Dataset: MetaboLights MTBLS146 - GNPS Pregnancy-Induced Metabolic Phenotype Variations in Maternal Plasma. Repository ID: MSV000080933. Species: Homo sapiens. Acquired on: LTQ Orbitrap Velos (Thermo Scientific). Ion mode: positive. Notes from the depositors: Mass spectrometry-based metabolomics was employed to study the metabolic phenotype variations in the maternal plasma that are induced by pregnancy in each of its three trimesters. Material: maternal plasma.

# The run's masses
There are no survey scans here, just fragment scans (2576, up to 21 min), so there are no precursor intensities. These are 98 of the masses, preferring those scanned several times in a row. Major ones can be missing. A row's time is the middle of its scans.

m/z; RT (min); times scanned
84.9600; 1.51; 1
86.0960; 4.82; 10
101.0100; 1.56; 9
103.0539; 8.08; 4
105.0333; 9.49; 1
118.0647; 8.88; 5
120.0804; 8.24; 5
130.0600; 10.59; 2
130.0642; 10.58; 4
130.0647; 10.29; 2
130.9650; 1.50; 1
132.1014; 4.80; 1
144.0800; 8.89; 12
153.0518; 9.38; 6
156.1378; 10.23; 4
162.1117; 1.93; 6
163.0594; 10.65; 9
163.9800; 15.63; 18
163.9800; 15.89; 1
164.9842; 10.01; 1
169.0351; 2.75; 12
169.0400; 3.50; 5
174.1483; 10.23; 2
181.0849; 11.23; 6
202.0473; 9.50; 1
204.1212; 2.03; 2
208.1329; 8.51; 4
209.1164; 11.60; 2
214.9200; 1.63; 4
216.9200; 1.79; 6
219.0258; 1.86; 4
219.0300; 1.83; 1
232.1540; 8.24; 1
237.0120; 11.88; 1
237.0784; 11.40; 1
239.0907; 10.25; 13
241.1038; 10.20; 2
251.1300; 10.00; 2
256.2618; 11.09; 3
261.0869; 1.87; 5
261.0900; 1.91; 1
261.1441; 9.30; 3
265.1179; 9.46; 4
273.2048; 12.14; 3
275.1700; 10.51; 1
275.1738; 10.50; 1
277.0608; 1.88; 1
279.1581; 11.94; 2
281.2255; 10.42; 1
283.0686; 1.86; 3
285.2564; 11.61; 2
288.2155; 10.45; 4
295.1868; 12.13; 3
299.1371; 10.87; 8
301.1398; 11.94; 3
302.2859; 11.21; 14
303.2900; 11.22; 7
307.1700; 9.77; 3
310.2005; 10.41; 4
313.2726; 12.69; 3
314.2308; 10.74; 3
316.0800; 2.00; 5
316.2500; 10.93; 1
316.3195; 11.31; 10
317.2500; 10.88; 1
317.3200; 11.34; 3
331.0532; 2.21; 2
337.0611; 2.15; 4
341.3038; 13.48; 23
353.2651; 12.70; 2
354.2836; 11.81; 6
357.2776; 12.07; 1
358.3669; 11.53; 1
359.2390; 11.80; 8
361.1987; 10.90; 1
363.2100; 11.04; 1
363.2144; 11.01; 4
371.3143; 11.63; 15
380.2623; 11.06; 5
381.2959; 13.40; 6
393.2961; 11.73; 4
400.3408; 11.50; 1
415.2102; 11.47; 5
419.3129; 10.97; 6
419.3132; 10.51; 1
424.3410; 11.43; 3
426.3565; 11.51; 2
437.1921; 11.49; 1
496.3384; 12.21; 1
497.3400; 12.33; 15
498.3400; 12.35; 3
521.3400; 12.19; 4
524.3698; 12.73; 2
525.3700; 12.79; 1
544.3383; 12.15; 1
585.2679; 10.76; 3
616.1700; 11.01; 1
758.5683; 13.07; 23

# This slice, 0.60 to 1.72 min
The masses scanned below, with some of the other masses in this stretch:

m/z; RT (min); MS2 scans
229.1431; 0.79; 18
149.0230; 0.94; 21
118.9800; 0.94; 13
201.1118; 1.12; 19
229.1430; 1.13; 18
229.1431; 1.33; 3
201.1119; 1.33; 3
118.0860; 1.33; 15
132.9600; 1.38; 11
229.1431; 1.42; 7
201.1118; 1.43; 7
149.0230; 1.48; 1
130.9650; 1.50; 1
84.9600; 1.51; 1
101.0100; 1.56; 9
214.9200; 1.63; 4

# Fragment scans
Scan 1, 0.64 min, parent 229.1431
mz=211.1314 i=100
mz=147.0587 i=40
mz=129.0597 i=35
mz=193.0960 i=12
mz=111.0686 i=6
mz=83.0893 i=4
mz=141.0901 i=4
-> C12H21O4+; most likely C12H20O4 as [M+H]+. No structure assigned. This scan alone may not settle the call. Confidence 0.70.
Annotated peaks: 211.1314: C12H19O3+ loss of H2O

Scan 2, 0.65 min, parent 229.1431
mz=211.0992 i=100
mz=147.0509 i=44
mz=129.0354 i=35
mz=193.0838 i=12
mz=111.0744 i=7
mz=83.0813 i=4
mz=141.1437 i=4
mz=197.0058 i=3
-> Best ion formula, uncertain: C12H21O4+. This scan alone may not settle the call. Some main peaks are unassigned, so the spectrum may be mixed.

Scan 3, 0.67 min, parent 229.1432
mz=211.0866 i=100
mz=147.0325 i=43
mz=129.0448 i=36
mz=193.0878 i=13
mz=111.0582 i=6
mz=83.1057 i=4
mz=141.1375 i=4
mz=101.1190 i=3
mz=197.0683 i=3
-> Best ion formula, uncertain: C12H21O4+. This scan alone may not settle the call. Some main peaks are unassigned, so the spectrum may be mixed.

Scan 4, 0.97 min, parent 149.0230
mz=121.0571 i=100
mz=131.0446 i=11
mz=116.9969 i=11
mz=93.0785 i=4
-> Best ion formula, uncertain: C8H5O3+. This scan alone may not settle the call. Some main peaks are unassigned, so the spectrum may be mixed.

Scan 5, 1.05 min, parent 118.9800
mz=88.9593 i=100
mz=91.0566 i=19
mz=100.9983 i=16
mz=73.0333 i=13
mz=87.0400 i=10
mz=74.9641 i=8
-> Reads as inorganic or metal-containing ion. This scan alone may not settle the call. Confidence 0.78.

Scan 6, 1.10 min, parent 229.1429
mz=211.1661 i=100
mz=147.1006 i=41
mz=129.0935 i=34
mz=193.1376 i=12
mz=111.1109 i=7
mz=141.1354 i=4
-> Best ion formula, uncertain: C12H21O4+. This scan alone may not settle the call. Some main peaks are unassigned, so the spectrum may be mixed.

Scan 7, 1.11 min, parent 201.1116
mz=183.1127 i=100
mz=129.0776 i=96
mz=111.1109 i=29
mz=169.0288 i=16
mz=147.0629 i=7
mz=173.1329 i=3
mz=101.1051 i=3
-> Best ion formula, uncertain: C10H17O4+. This scan alone may not settle the call. Some main peaks are unassigned, so the spectrum may be mixed.

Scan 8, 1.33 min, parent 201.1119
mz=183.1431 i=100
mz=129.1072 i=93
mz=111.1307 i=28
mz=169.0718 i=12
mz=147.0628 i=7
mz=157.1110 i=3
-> Best ion formula, uncertain: C10H17O4+. This scan alone may not settle the call. Some main peaks are unassigned, so the spectrum may be mixed.

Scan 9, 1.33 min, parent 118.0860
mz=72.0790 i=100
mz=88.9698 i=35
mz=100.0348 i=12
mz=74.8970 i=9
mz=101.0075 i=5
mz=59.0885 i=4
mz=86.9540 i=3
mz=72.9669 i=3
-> Best ion formula, uncertain: C5H12NO2+.

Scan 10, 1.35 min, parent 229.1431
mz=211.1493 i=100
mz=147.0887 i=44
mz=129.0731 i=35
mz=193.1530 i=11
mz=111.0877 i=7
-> Composition C12H21O4+; not identified further. This scan alone may not settle the call. Some main peaks are unassigned, so the spectrum may be mixed.

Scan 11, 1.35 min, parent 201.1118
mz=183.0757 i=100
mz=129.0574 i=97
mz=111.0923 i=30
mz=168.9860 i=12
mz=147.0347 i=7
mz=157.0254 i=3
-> Best ion formula, uncertain: C10H17O4+. This scan alone may not settle the call. Some main peaks are unassigned, so the spectrum may be mixed.

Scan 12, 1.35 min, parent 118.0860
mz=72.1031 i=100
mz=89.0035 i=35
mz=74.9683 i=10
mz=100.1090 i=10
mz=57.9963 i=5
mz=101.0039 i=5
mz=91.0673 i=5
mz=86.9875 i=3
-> Composition C5H12NO2+; not identified further. Some main peaks are unassigned, so the spectrum may be mixed.

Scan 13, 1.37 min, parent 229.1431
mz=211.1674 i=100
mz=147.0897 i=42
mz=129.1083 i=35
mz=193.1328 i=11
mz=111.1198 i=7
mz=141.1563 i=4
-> Best ion formula, uncertain: C12H21O4+. This scan alone may not settle the call. Some main peaks are unassigned, so the spectrum may be mixed.

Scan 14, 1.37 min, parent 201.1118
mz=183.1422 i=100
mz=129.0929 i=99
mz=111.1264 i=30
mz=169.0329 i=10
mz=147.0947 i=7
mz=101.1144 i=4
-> Best ion formula, uncertain: C10H17O4+. This scan alone may not settle the call. Some main peaks are unassigned, so the spectrum may be mixed.

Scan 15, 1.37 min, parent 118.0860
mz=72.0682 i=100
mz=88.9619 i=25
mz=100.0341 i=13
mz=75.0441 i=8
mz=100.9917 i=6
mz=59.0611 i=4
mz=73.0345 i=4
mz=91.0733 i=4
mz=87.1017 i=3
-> Best ion formula, uncertain: C5H12NO2+. Some main peaks are unassigned, so the spectrum may be mixed.

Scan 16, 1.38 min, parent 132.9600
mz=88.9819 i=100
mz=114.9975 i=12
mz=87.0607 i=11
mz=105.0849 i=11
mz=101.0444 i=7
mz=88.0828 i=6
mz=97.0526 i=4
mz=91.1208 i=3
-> Reads as inorganic or metal-containing ion. This scan alone may not settle the call. Confidence 0.78.

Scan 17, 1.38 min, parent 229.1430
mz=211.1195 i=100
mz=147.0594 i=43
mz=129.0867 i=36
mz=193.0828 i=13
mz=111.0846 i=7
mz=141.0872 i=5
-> Best ion formula, uncertain: C12H21O4+. This scan alone may not settle the call. Some main peaks are unassigned, so the spectrum may be mixed.

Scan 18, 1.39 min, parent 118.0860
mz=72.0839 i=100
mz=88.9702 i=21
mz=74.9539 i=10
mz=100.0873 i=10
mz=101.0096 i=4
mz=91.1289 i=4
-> Composition C5H12NO2+; not identified further.

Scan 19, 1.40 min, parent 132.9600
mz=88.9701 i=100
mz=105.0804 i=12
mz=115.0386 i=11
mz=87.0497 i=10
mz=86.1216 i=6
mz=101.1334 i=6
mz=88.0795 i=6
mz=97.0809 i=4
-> Reads as inorganic or metal-containing ion. This scan alone may not settle the call. Confidence 0.78.

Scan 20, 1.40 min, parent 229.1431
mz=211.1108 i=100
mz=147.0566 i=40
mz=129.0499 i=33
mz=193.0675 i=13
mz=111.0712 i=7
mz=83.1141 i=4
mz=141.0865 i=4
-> Composition C12H21O4+; not identified further. This scan alone may not settle the call. Some main peaks are unassigned, so the spectrum may be mixed.

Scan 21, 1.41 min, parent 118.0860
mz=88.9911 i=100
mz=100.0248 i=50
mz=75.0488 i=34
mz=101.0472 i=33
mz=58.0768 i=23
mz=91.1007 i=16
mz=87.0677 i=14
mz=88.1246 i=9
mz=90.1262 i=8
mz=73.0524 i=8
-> Best ion formula, uncertain: C5H12NO2+. This scan alone may not settle the call. Some main peaks are unassigned, so the spectrum may be mixed.

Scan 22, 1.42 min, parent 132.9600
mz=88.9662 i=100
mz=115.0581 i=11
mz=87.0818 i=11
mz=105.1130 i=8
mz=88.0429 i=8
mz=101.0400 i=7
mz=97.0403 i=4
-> Reads as inorganic or metal-containing ion. This scan alone may not settle the call. Confidence 0.78.

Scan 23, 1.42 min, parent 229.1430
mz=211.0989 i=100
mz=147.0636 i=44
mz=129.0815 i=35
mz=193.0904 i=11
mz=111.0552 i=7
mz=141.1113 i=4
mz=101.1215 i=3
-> Best ion formula, uncertain: C12H21O4+. This scan alone may not settle the call. Some main peaks are unassigned, so the spectrum may be mixed.

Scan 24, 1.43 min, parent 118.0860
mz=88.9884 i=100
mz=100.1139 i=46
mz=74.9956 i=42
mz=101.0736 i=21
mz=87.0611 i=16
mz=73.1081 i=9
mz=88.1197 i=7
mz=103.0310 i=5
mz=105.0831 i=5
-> Best ion formula, uncertain: C5H12NO2+. Some main peaks are unassigned, so the spectrum may be mixed.

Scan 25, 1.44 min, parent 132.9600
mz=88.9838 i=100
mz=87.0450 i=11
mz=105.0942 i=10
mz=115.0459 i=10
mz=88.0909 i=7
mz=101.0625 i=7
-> Reads as inorganic or metal-containing ion. This scan alone may not settle the call. Confidence 0.78.

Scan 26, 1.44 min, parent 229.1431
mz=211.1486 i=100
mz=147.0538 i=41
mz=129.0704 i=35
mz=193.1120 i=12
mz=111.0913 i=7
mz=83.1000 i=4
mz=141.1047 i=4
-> Composition C12H21O4+; not identified further. This scan alone may not settle the call. Some main peaks are unassigned, so the spectrum may be mixed.

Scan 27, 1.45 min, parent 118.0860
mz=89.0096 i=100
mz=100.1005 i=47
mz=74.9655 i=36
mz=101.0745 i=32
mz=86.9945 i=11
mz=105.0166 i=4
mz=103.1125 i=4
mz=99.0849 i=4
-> Best ion formula, uncertain: C5H12NO2+. Some main peaks are unassigned, so the spectrum may be mixed.

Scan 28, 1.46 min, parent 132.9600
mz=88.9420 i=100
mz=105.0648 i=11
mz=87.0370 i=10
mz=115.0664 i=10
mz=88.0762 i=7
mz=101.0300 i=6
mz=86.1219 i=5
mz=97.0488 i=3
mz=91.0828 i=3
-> Reads as inorganic or metal-containing ion. This scan alone may not settle the call. Confidence 0.78.

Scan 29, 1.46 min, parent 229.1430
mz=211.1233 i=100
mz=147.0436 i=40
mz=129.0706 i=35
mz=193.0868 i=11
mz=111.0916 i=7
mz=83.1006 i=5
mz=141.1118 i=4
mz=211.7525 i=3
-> Best ion formula, uncertain: C12H21O4+. This scan alone may not settle the call. Some main peaks are unassigned, so the spectrum may be mixed.

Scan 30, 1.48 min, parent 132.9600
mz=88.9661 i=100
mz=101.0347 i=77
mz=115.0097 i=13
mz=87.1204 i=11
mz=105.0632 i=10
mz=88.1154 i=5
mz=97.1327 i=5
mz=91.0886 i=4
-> Reads as inorganic or metal-containing ion. This scan alone may not settle the call. Confidence 0.78.

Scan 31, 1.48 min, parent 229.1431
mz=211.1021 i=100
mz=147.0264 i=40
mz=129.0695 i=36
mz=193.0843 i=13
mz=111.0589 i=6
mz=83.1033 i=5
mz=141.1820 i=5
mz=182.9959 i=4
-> Best ion formula, uncertain: C12H21O4+. This scan alone may not settle the call. Some main peaks are unassigned, so the spectrum may be mixed.

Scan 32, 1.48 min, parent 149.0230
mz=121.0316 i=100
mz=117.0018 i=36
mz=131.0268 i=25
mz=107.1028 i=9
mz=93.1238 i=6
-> Best ion formula, uncertain: C8H5O3+. This scan alone may not settle the call.

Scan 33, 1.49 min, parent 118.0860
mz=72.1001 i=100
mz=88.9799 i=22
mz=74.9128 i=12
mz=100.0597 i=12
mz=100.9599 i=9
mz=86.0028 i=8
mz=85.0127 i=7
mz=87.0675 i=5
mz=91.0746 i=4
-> Best ion formula, uncertain: C5H12NO2+. Some main peaks are unassigned, so the spectrum may be mixed.

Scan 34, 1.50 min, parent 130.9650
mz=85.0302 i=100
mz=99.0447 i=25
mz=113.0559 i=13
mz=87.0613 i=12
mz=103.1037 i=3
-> Reads as inorganic or metal-containing ion. This scan alone may not settle the call. Confidence 0.70.

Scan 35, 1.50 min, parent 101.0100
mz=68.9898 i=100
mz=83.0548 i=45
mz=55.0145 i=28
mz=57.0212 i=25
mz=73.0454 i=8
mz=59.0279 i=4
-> Reads as inorganic or metal-containing ion. This scan alone may not settle the call. Confidence 0.78.

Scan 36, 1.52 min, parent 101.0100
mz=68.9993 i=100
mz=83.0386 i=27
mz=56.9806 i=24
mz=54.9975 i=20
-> Reads as inorganic or metal-containing ion. This scan alone may not settle the call. Confidence 0.78.

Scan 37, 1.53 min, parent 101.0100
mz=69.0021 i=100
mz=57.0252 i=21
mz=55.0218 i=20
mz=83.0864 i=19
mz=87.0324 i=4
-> Reads as inorganic or metal-containing ion. This scan alone may not settle the call. Confidence 0.78.

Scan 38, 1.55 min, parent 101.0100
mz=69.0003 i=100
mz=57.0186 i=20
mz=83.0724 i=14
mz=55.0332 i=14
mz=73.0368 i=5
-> Reads as inorganic or metal-containing ion. This scan alone may not settle the call. Confidence 0.78.

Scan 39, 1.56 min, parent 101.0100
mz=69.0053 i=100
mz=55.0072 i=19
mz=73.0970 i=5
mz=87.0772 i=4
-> Reads as inorganic or metal-containing ion. This scan alone may not settle the call. Confidence 0.78.

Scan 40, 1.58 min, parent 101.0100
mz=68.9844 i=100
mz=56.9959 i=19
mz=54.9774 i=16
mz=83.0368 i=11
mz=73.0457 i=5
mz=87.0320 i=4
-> Reads as inorganic or metal-containing ion. This scan alone may not settle the call. Confidence 0.78.

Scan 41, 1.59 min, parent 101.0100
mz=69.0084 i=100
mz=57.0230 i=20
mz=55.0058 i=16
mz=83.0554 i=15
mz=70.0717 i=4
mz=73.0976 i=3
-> Reads as inorganic or metal-containing ion. This scan alone may not settle the call. Confidence 0.78.

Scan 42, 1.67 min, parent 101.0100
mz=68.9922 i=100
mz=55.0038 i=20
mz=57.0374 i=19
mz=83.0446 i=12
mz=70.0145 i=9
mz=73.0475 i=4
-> Reads as inorganic or metal-containing ion. This scan alone may not settle the call. Confidence 0.78.

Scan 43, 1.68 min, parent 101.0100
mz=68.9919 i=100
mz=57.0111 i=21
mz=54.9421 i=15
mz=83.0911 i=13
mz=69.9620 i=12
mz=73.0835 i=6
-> Reads as inorganic or metal-containing ion. This scan alone may not settle the call. Confidence 0.78.

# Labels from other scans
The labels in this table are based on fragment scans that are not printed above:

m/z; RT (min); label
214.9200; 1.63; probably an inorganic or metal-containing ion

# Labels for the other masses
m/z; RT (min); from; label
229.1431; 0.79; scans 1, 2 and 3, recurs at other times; probably C12H20O4 [M+H]+ (perhaps background, or a peak's tail)
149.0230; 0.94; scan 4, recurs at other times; tentatively C8H5O3+ (the spectrum may be mixed) (perhaps background, or a peak's tail)
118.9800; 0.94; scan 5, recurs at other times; probably an inorganic or metal-containing ion (perhaps background, or a peak's tail)
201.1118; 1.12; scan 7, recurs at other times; tentatively C10H17O4+ (the spectrum may be mixed) (perhaps background, or a peak's tail)
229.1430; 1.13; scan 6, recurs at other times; tentatively C12H21O4+ (the spectrum may be mixed) (perhaps background, or a peak's tail)
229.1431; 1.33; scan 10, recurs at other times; probably C12H21O4+ (the spectrum may be mixed) (perhaps background, or a peak's tail)
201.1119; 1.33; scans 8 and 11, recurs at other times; tentatively C10H17O4+ (the spectrum may be mixed) (perhaps background, or a peak's tail)
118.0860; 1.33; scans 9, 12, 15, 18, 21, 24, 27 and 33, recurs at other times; tentatively C5H12NO2+ (perhaps background, or a peak's tail)
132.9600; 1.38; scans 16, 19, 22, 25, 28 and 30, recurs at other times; probably an inorganic or metal-containing ion (perhaps background, or a peak's tail)
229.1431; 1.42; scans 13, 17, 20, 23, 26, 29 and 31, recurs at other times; tentatively C12H21O4+ (the spectrum may be mixed) (perhaps background, or a peak's tail)
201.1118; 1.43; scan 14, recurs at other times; tentatively C10H17O4+ (the spectrum may be mixed) (perhaps background, or a peak's tail)
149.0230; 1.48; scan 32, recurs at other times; tentatively C8H5O3+ (perhaps background, or a peak's tail)
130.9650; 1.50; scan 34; probably an inorganic or metal-containing ion
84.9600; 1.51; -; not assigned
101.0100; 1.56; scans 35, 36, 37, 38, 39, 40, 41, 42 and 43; probably an inorganic or metal-containing ion